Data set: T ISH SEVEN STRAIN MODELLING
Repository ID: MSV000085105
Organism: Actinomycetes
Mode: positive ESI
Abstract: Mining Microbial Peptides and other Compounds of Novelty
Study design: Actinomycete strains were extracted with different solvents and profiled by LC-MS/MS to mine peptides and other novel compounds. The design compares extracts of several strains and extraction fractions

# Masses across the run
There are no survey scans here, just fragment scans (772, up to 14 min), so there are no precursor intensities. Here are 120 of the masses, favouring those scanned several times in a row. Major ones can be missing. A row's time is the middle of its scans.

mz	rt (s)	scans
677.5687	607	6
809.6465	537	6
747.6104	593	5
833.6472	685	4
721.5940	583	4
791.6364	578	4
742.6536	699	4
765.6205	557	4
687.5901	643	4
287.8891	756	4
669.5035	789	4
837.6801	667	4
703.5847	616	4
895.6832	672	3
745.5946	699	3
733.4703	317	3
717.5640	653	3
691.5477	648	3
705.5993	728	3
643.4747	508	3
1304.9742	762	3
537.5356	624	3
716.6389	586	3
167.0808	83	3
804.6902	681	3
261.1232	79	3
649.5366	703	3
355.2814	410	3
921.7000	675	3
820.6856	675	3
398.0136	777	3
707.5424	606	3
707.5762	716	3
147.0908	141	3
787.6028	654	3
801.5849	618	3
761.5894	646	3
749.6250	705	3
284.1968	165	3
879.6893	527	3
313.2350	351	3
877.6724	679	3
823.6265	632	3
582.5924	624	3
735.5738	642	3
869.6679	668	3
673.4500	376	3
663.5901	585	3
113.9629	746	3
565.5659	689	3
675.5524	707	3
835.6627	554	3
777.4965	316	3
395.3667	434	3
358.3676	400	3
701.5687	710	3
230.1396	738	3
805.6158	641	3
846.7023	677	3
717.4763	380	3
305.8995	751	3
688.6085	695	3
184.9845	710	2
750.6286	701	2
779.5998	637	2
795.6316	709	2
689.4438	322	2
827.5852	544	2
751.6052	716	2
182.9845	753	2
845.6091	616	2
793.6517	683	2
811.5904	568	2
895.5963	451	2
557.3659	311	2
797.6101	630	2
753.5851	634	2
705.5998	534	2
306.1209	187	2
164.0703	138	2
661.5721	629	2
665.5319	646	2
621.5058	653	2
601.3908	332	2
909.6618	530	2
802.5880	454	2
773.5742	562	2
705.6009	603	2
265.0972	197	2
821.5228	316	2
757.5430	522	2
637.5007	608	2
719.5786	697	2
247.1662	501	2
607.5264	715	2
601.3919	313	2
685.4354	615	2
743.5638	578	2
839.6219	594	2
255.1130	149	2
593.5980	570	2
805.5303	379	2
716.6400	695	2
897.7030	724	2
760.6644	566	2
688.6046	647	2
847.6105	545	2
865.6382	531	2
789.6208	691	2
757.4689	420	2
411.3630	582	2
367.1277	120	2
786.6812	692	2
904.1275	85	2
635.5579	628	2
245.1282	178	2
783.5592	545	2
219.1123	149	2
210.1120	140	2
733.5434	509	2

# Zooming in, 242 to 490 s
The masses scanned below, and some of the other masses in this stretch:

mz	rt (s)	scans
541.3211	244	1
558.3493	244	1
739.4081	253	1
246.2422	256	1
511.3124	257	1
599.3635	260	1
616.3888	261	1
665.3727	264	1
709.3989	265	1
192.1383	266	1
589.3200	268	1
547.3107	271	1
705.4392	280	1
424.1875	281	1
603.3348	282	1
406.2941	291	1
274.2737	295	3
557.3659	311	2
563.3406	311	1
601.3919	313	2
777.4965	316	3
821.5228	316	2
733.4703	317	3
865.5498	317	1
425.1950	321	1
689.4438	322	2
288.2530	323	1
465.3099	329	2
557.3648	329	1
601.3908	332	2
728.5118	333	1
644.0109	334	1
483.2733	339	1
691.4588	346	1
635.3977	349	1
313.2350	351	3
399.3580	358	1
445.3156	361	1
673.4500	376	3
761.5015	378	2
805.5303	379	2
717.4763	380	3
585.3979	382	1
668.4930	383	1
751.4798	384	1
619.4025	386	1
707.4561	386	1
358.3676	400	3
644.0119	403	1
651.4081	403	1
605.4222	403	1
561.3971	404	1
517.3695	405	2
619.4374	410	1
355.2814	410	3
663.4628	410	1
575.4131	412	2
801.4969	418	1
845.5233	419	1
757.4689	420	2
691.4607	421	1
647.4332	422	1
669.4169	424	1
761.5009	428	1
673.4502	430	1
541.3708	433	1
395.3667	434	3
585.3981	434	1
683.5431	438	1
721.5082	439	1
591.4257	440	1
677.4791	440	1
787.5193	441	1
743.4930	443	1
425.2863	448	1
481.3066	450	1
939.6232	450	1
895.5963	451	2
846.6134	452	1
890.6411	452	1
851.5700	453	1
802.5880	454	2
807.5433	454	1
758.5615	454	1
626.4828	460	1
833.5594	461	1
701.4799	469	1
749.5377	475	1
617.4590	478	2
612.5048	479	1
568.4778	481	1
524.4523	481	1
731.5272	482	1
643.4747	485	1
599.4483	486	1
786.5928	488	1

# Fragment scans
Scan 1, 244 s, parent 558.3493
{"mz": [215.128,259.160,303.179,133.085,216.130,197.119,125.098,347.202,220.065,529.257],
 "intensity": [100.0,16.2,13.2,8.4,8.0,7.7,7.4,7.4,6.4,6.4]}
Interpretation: Likely formula C25H48O12 ([M+NH4]+, ion C25H52NO12+). This scan alone may not settle the call. Confidence 0.93.
Chance of each structure for C25H48O12 [M+NH4]+:
0.11 O=C(O)CCCCCCCC(=O)OCCOCCOCCOCCOCCOCCOCCOCCO (in silico)
0.08 O=C(CCCCCCCC(=O)OCCOCCOCCOCCO)OCCOCCOCCOCCO (in silico)
0.81 not listed
Fragment ions:
133.085 C6H13O3+
215.128 C11H19O4+
303.179 C15H27O6+

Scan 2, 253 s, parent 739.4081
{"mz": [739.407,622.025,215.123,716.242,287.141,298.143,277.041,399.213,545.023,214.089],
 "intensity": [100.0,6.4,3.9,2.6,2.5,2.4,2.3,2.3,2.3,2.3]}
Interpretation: Tentative composition C33H64NaO16+. Another ion of the same compound would help confirm this.

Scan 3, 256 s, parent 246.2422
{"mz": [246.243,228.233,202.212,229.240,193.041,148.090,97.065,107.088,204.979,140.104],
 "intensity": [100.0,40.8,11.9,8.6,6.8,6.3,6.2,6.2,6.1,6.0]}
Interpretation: Tentative composition C14H32NO2+.

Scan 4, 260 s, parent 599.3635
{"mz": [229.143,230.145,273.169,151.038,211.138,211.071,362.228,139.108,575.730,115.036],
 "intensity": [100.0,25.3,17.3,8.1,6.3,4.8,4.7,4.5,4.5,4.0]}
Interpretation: Tentative composition C28H55O13+. Another ion of the same compound would help confirm this. Confidence 0.59.
Fragment ions:
151.038 C8H7O3+
229.143 C12H21O4+
273.169 C14H25O5+

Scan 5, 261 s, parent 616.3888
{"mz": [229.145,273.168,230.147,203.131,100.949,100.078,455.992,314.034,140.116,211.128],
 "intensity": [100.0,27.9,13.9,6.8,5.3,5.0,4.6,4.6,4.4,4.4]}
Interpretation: Composition C28H58NO13+; not identified further. This scan alone may not settle the call. Confidence 0.97.
Fragment ions:
273.168 C14H25O5+

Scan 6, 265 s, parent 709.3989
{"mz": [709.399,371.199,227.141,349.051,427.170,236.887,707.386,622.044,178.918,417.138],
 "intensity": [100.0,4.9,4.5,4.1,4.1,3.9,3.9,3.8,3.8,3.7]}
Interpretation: Tentative composition C32H62NaO15+. Another ion of the same compound would help confirm this.

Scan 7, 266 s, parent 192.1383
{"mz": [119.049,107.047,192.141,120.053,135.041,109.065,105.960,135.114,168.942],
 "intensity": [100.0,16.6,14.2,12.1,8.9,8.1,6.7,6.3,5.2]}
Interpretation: Composition C12H18NO+; not identified further. Confidence 1.00. Class: Benzene and substituted derivatives.
Fragment ions:
109.065 C7H9O+ loss of C5H9N
119.049 C8H7O+ loss of C4H11N

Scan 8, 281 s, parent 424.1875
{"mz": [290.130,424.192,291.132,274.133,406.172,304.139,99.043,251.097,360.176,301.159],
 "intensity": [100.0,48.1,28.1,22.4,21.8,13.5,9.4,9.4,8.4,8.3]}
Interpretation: Tentative composition C23H26N3O5+. Confidence 0.60.
Fragment ions:
99.043 C5H7O2+
274.133 C18H16N3+
301.159 C22H21O+
406.172 C23H24N3O4+ loss of H2O

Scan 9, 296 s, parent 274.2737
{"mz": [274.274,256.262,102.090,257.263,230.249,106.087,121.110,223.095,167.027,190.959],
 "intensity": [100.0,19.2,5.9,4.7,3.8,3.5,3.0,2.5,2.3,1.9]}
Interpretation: Composition C16H36NO2+; not identified further. This scan alone may not settle the call. Confidence 0.93.
Chance of each structure for C16H32O2 [M+NH4]+:
0.24 Palmitic acid, CCCCCCCCCCCCCCCC(=O)O
0.03 Methyl pentadecanoate, CCCCCCCCCCCCCCC(=O)OC
0.73 not listed
Fragment ions:
102.090 C5H12NO+
106.087 C4H12NO2+
230.249 C14H32NO+ loss of C2H4O
256.262 C16H34NO+ loss of H2O
274.274 C16H36NO2+ (precursor)

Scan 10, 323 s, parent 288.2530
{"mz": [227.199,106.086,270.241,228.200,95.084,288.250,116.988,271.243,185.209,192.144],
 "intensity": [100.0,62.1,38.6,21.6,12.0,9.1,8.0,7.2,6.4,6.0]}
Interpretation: Mass differences fit H2O to 270.241. Candidate ion formulas, none certain: C16H34NO3+, score 0.95. Top candidate: [M+H]+ of C16H33NO3. Under C16H34NO3+: assigned product ions: 270.241 C16H32NO2+, 227.199 C14H27O2+, 106.086 C4H12NO2+. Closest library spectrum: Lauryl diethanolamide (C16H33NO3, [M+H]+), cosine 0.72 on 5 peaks; too weak to name it.

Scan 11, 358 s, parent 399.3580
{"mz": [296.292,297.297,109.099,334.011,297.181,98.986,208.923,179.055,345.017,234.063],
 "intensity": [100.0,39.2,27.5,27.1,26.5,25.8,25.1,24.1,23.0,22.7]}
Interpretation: Likely formula C23H46N2O3 ([M+H]+, ion C23H47N2O3+). Much of the strong signal is not assigned to this ion.

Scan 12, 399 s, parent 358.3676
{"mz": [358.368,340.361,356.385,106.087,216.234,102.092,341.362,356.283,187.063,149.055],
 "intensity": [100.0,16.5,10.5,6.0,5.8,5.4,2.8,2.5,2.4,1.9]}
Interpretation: Composition C22H48NO2+; not identified further. This scan alone may not settle the call.

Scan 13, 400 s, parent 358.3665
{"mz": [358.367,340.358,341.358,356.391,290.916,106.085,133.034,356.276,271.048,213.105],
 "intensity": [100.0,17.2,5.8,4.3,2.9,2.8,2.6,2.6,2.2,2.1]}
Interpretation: Tentative composition C22H48NO2+.

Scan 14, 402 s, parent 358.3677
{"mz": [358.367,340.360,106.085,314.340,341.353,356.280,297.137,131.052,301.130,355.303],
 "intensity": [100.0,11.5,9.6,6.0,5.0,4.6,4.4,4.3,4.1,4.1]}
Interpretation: Tentative composition C22H48NO2+.

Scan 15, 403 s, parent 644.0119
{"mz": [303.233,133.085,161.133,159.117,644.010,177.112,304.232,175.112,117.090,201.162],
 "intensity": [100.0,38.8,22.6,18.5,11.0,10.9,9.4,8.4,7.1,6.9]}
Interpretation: By mass alone: 161.133 C12H17+, 159.117 C12H15+. No formula scored well. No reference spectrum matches.

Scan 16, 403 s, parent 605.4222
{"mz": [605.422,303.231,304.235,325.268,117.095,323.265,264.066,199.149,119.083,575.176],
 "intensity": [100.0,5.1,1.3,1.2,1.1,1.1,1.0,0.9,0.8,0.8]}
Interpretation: No formula scored well. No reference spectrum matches.

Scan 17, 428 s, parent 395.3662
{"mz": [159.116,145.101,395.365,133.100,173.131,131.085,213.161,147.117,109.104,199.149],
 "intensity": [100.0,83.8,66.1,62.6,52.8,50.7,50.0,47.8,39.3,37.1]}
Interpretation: Tentative composition C29H47+. Confidence 0.88. Class: Steroids and steroid derivatives.
Chance of each structure:
0.19 Ikshusterol, CCC(CCC(C)C1CCC2C3C(O)C=C4CC(O)CCC4(C)C3CCC12C)C(C)C as [M+H-2H2O]+
0.04 Stigmast-4-ene-3,6-diol, CCC(CCC(C)C1CCC2C3CC(O)C4=CC(O)CCC4(C)C3CCC12C)C(C)C as [M+H-2H2O]+
0.04 CCC(CCC(C)C1CCC2C3C=CC4=CC=CCC4(C)C3CCC12C)C(C)C as [M+H]+
0.73 not listed
Fragment ions:
131.085 C10H11+
133.100 C10H13+
145.101 C11H13+
147.117 C11H15+
159.116 C12H15+
173.131 C13H17+
199.149 C15H19+
395.365 C29H47+ (precursor)

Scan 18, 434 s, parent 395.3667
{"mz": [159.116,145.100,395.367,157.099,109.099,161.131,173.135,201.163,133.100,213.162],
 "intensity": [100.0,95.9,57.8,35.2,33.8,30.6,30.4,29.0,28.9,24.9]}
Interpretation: Tentative composition C29H47+. Confidence 0.88. Class: Steroids and steroid derivatives.
Chance of each structure:
0.19 Ikshusterol, CCC(CCC(C)C1CCC2C3C(O)C=C4CC(O)CCC4(C)C3CCC12C)C(C)C as [M+H-2H2O]+
0.04 Stigmast-4-ene-3,6-diol, CCC(CCC(C)C1CCC2C3CC(O)C4=CC(O)CCC4(C)C3CCC12C)C(C)C as [M+H-2H2O]+
0.04 CCC(CCC(C)C1CCC2C3C=CC4=CC=CCC4(C)C3CCC12C)C(C)C as [M+H]+
0.73 not listed
Fragment ions:
133.100 C10H13+
145.100 C11H13+
159.116 C12H15+
161.131 C12H17+
201.163 C15H21+
213.162 C16H21+
395.367 C29H47+ (precursor)

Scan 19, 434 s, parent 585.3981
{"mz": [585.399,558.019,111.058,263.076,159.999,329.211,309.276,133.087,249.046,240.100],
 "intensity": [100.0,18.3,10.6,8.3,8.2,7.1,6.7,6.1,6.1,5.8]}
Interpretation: No formula scored well. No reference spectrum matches.

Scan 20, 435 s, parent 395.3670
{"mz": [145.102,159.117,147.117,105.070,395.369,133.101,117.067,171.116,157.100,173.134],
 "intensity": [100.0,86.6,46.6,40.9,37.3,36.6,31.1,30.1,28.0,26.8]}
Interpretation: Tentative composition C29H47+. Confidence 0.88. Class: Steroids and steroid derivatives.
Chance of each structure:
0.19 Ikshusterol, CCC(CCC(C)C1CCC2C3C(O)C=C4CC(O)CCC4(C)C3CCC12C)C(C)C as [M+H-2H2O]+
0.04 Stigmast-4-ene-3,6-diol, CCC(CCC(C)C1CCC2C3CC(O)C4=CC(O)CCC4(C)C3CCC12C)C(C)C as [M+H-2H2O]+
0.04 CCC(CCC(C)C1CCC2C3C=CC4=CC=CCC4(C)C3CCC12C)C(C)C as [M+H]+
0.73 not listed
Fragment ions:
105.070 C8H9+
133.101 C10H13+
145.102 C11H13+
147.117 C11H15+
157.100 C12H13+
159.117 C12H15+
171.116 C13H15+
395.369 C29H47+ (precursor)

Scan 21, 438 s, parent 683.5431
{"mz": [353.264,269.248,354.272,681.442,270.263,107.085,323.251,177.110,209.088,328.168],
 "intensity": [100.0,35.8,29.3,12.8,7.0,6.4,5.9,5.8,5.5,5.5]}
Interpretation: Tentative composition C38H76NaO8+. This scan alone may not settle the call. Confidence 0.90.
Fragment ions:
107.085 C8H11+
269.248 C17H33O2+
353.264 C19H38NaO4+

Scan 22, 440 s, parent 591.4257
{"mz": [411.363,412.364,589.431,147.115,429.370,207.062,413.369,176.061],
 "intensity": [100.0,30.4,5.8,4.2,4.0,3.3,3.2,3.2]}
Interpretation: Likely formula C35H58O7 ([M+H]+, ion C35H59O7+). Confidence 0.90.
Chance of each structure for C35H58O7 [M+H]+:
0.47 CCC(CCC(C)C1CCC2C3C(=O)C=C4CC(OC5OC(CO)C(O)C(O)C5O)CCC4(C)C3CCC12C)C(C)C
0.53 not listed
Fragment ions:
147.115 C11H15+
411.363 C29H47O+
429.370 C29H49O2+

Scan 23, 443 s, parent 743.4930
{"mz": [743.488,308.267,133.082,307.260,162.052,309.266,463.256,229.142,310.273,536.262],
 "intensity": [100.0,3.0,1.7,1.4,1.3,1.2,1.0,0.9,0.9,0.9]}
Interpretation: Tentative composition C38H72NaO12+. Another ion of the same compound would help confirm this.

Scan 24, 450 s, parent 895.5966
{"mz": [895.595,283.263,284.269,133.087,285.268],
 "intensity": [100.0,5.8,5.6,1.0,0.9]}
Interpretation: Tentatively CCCCCCCCCCCCCCCC(=O)OCCOCCOCCOCCOCCOCCOCCOCCOCCOCCOCCOCCOCCOCCO or a related isomer (C44H88O16, [M+Na]+). Confidence 0.68.
Fragment ions:
283.263 C18H35O2+
895.595 C44H88NaO16+ (precursor)

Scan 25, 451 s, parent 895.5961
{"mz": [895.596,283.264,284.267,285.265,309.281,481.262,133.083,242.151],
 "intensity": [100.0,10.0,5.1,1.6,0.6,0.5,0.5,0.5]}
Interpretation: Tentatively CCCCCCCCCCCCCCCC(=O)OCCOCCOCCOCCOCCOCCOCCOCCOCCOCCOCCOCCOCCOCCO or a related isomer (C44H88O16, [M+Na]+). This scan alone may not settle the call. Confidence 0.62.
Fragment ions:
283.264 C18H35O2+
895.596 C44H88NaO16+ (precursor)

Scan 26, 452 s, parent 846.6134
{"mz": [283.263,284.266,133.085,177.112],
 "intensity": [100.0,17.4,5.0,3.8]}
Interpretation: Likely CCCCCCCCCCCCCCCC(=O)OCCOCCOCCOCCOCCOCCOCCOCCOCCOCCOCCOCCOCCO or a close isomer (C42H84O15, [M+NH4]+). Confidence 0.73. Class: Fatty Acyls.
Fragment ions:
133.085 C6H13O3+
283.263 C18H35O2+

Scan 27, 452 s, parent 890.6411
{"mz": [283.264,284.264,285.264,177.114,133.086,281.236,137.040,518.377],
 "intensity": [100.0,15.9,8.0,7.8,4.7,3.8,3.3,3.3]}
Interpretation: Appears at about the same time as scan 24, and the two masses fit one molecule, C44H88O16, as [M+Na]+ there and [M+NH4]+ here. Tentatively CCCCCCCCCCCCCCCC(=O)OCCOCCOCCOCCOCCOCCOCCOCCOCCOCCOCCOCCOCCOCCO or a related isomer (C44H88O16, [M+NH4]+). Confidence 0.62.
Fragment ions:
133.086 C6H13O3+
283.264 C18H35O2+

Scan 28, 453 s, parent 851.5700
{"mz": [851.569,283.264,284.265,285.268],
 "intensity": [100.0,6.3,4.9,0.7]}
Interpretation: Comes out with scan 26, and together they fit one molecule, C42H84O15, as [M+NH4]+ there and [M+Na]+ here. That would make the ion C42H84NaO15+.
Chance of each structure for C42H84O15 [M+Na]+:
0.48 CCCCCCCCCCCCCCCC(=O)OCCOCCOCCOCCOCCOCCOCCOCCOCCOCCOCCOCCOCCO
0.52 not listed
Fragment ions:
283.264 C18H35O2+
851.569 C42H84NaO15+ (precursor)

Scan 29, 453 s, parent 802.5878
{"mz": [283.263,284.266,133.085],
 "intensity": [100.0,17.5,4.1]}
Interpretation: Likely CCCCCCCCCCCCCCCC(=O)OCCOCCOCCOCCOCCOCCOCCOCCOCCOCCOCCOCCO or a close isomer (C40H80O14, [M+NH4]+). Confidence 0.71. Class: Fatty Acyls.
Fragment ions:
133.085 C6H13O3+
283.263 C18H35O2+

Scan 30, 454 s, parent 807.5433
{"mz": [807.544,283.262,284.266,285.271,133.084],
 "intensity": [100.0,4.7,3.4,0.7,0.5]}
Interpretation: Comes out with scan 29, and the two masses fit one molecule, C40H80O14, as [M+NH4]+ there and [M+Na]+ here. The ion is then C40H80NaO14+.
Chance of each structure for C40H80O14 [M+Na]+:
0.35 CCCCCCCCCCCCCCCC(=O)OCCOCCOCCOCCOCCOCCOCCOCCOCCOCCOCCOCCO
0.65 not listed
Fragment ions:
283.262 C18H35O2+
807.544 C40H80NaO14+ (precursor)

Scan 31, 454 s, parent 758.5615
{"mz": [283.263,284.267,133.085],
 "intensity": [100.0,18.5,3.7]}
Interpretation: Likely CCCCCCCCCCCCCCCC(=O)OCCOCCOCCOCCOCCOCCOCCOCCOCCOCCOCCO or a close isomer (C38H76O13, [M+NH4]+). Confidence 0.72. Class: Fatty Acyls.
Fragment ions:
283.263 C18H35O2+

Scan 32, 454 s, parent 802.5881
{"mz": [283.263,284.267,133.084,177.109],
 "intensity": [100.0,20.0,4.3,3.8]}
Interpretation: Likely CCCCCCCCCCCCCCCC(=O)OCCOCCOCCOCCOCCOCCOCCOCCOCCOCCOCCOCCO or a close isomer (C40H80O14, [M+NH4]+). Confidence 0.71. Class: Fatty Acyls.
Fragment ions:
133.084 C6H13O3+
283.263 C18H35O2+

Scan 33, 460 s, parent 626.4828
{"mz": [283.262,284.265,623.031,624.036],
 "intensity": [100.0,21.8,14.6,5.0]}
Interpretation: Tentatively CCCCCCCCCCCCCCCC(=O)OCCOCCOCCOCCOCCOCCOCCOCCO or a related isomer (C32H64O10, [M+NH4]+). Confidence 0.69. Class: Fatty Acyls.
Fragment ions:
283.262 C18H35O2+

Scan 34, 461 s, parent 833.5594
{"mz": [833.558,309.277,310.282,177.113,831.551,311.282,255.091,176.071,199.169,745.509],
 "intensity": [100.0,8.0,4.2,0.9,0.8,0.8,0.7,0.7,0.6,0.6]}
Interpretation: Likely formula C42H82O14 ([M+Na]+, ion C42H82NaO14+). Another ion of the same compound would help confirm this. Confidence 0.81.
Fragment ions:
177.113 C8H17O4+
199.169 C12H23O2+

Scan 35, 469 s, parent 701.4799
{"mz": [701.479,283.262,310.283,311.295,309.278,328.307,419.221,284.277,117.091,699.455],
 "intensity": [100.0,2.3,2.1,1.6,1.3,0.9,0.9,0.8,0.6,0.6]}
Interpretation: Likely CCCCCCCCC=CCCCCCCCC(=O)OCCOCCOCCOCCOCCOCCOCCOCCOCCO or a close isomer (C36H70O11, [M+Na]+). Confidence 0.70.
Fragment ions:
117.091 C6H13O2+
283.262 C18H35O2+
311.295 C20H39O2+
419.221 C18H36NaO9+
701.479 C36H70NaO11+ (precursor)

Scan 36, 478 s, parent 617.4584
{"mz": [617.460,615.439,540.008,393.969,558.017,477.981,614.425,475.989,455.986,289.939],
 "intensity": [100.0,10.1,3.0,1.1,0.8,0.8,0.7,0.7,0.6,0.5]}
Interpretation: Tentative composition C32H66NaO9+. Another ion of the same compound would help confirm this.

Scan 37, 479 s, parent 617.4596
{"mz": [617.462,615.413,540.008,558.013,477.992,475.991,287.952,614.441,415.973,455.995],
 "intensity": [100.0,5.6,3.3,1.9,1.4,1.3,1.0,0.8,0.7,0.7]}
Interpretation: Tentative composition C32H66NaO9+. Another ion of the same compound would help confirm this.

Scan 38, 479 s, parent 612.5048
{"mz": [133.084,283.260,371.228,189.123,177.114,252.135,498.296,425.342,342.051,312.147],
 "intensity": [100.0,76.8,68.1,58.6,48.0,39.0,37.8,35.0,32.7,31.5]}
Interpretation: Tentative composition C32H70NO9+. Much of the strong signal is not assigned to this ion.

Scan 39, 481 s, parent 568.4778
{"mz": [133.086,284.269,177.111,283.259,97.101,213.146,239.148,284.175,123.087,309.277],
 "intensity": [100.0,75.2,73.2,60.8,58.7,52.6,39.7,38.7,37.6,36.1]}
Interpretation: Tentative composition C30H66NO8+.

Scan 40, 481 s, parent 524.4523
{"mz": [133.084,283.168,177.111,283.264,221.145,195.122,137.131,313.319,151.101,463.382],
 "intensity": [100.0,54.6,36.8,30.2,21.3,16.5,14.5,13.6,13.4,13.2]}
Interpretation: Likely formula C28H58O7 ([M+NH4]+, ion C28H62NO7+).

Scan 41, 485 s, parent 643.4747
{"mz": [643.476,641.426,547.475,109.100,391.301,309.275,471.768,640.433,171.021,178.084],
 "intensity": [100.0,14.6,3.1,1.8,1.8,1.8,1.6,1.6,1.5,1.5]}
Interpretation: No formula scored well. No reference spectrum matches.

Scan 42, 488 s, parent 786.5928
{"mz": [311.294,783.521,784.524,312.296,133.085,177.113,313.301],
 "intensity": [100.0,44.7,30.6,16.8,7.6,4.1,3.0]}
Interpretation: Likely formula C40H80O13 ([M+NH4]+, ion C40H84NO13+). Confidence 0.93.
Chance of each structure for C40H80O13 [M+NH4]+:
0.44 CCCCCCCCCCCCCCCCCC(=O)OCCOCCOCCOCCOCCOCCOCCOCCOCCOCCOCCO
0.56 not listed
Fragment ions:
133.085 C6H13O3+
311.294 C20H39O2+

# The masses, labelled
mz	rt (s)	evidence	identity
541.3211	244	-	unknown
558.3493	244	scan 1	probably C25H48O12 [M+NH4]+
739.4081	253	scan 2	tentatively C33H64NaO16+
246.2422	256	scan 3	tentatively C14H32NO2+
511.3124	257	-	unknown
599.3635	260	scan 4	tentatively C28H55O13+
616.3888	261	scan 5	probably C28H58NO13+
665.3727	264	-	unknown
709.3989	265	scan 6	tentatively C32H62NaO15+
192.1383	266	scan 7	C12H18NO+
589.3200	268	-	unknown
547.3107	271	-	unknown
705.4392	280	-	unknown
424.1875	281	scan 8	tentatively C23H26N3O5+
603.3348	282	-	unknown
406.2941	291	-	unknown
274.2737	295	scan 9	probably C16H36NO2+
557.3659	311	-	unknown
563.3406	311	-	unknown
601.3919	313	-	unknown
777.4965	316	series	likely an ethoxylated polymer, in a series 44.026 Da apart in neutral mass
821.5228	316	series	likely an ethoxylated polymer, in a series 44.026 Da apart in neutral mass
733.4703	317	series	likely an ethoxylated polymer, in a series 44.026 Da apart in neutral mass
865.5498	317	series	likely an ethoxylated polymer, in a series 44.026 Da apart in neutral mass
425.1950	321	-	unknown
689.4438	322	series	likely an ethoxylated polymer, in a series 44.026 Da apart in neutral mass
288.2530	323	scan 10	unknown
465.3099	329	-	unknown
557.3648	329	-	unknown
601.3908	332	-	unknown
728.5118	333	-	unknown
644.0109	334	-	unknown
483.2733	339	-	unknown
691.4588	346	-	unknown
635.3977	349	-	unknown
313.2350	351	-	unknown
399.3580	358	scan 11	probably C23H46N2O3 [M+H]+ (the spectrum may be mixed)
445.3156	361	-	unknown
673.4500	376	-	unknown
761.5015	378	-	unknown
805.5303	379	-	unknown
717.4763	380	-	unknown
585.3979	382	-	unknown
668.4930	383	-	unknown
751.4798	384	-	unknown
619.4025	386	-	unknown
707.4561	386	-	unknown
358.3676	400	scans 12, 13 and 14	probably C22H48NO2+
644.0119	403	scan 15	unknown
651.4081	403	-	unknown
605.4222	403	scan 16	unknown
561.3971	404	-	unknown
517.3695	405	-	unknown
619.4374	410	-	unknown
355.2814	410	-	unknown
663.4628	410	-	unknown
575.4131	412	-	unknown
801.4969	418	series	likely an ethoxylated polymer, in a series 44.026 Da apart in neutral mass
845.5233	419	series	likely an ethoxylated polymer, in a series 44.026 Da apart in neutral mass
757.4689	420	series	likely an ethoxylated polymer, in a series 44.026 Da apart in neutral mass
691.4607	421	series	likely an ethoxylated polymer, in a series 44.026 Da apart in neutral mass
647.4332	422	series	likely an ethoxylated polymer, in a series 44.026 Da apart in neutral mass
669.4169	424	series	likely an ethoxylated polymer, in a series 44.026 Da apart in neutral mass
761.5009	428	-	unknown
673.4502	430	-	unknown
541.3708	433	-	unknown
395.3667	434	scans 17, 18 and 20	tentatively C29H47+
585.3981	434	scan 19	unknown
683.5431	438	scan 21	tentatively C38H76NaO8+
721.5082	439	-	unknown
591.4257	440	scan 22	probably C35H58O7 [M+H]+
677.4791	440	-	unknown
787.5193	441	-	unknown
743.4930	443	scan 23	tentatively C38H72NaO12+
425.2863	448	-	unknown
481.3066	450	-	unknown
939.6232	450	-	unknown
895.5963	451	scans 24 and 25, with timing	probably [M+Na]+ of the molecule that gives 890.6411 (C44H88O16), usually a lab contaminant
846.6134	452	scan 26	likely CCCCCCCCCCCCCCCC(=O)OCCOCCOCCOCCOCCOCCOCCOCCOCCOCCOCCOCCOCCO or an isomer, C42H84O15 [M+NH4]+, usually a lab contaminant
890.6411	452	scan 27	tentatively CCCCCCCCCCCCCCCC(=O)OCCOCCOCCOCCOCCOCCOCCOCCOCCOCCOCCOCCOCCOCCO or an isomer, C44H88O16 [M+NH4]+, usually a lab contaminant
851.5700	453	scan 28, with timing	probably [M+Na]+ of the molecule that gives 846.6134 (C42H84O15), usually a lab contaminant
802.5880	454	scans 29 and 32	likely CCCCCCCCCCCCCCCC(=O)OCCOCCOCCOCCOCCOCCOCCOCCOCCOCCOCCOCCO or an isomer, C40H80O14 [M+NH4]+, usually a lab contaminant
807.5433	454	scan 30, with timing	probably [M+Na]+ of the molecule that gives 802.5880 (C40H80O14), usually a lab contaminant
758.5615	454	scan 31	likely CCCCCCCCCCCCCCCC(=O)OCCOCCOCCOCCOCCOCCOCCOCCOCCOCCOCCO or an isomer, C38H76O13 [M+NH4]+, usually a lab contaminant
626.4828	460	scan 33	tentatively CCCCCCCCCCCCCCCC(=O)OCCOCCOCCOCCOCCOCCOCCOCCO or an isomer, C32H64O10 [M+NH4]+, usually a lab contaminant
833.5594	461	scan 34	probably C42H82O14 [M+Na]+
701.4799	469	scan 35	likely CCCCCCCCC=CCCCCCCCC(=O)OCCOCCOCCOCCOCCOCCOCCOCCOCCO or an isomer, C36H70O11 [M+Na]+, usually a lab contaminant
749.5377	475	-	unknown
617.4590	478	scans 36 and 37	tentatively C32H66NaO9+
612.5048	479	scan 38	tentatively C32H70NO9+ (the spectrum may be mixed)
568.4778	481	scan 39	tentatively C30H66NO8+
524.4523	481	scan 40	probably C28H58O7 [M+NH4]+
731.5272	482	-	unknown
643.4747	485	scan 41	unknown
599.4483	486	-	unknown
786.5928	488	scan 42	probably C40H80O13 [M+NH4]+

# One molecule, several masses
- At 452 s, 2 masses probably come from one molecule, likely CCCCCCCCCCCCCCCC(=O)OCCOCCOCCOCCOCCOCCOCCOCCOCCOCCOCCOCCOCCO or an isomer (C42H84O15), usually a lab contaminant: 846.6134 [M+NH4]+ and 851.5700 [M+Na]+.
- At 452 s, 2 masses probably come from one molecule, tentatively CCCCCCCCCCCCCCCC(=O)OCCOCCOCCOCCOCCOCCOCCOCCOCCOCCOCCOCCOCCOCCO or an isomer (C44H88O16), usually a lab contaminant: 890.6411 [M+NH4]+ and 895.5963 [M+Na]+.
- At 454 s, 2 masses probably come from one molecule, likely CCCCCCCCCCCCCCCC(=O)OCCOCCOCCOCCOCCOCCOCCOCCOCCOCCOCCOCCO or an isomer (C40H80O14), usually a lab contaminant: 802.5880 [M+NH4]+ and 807.5433 [M+Na]+.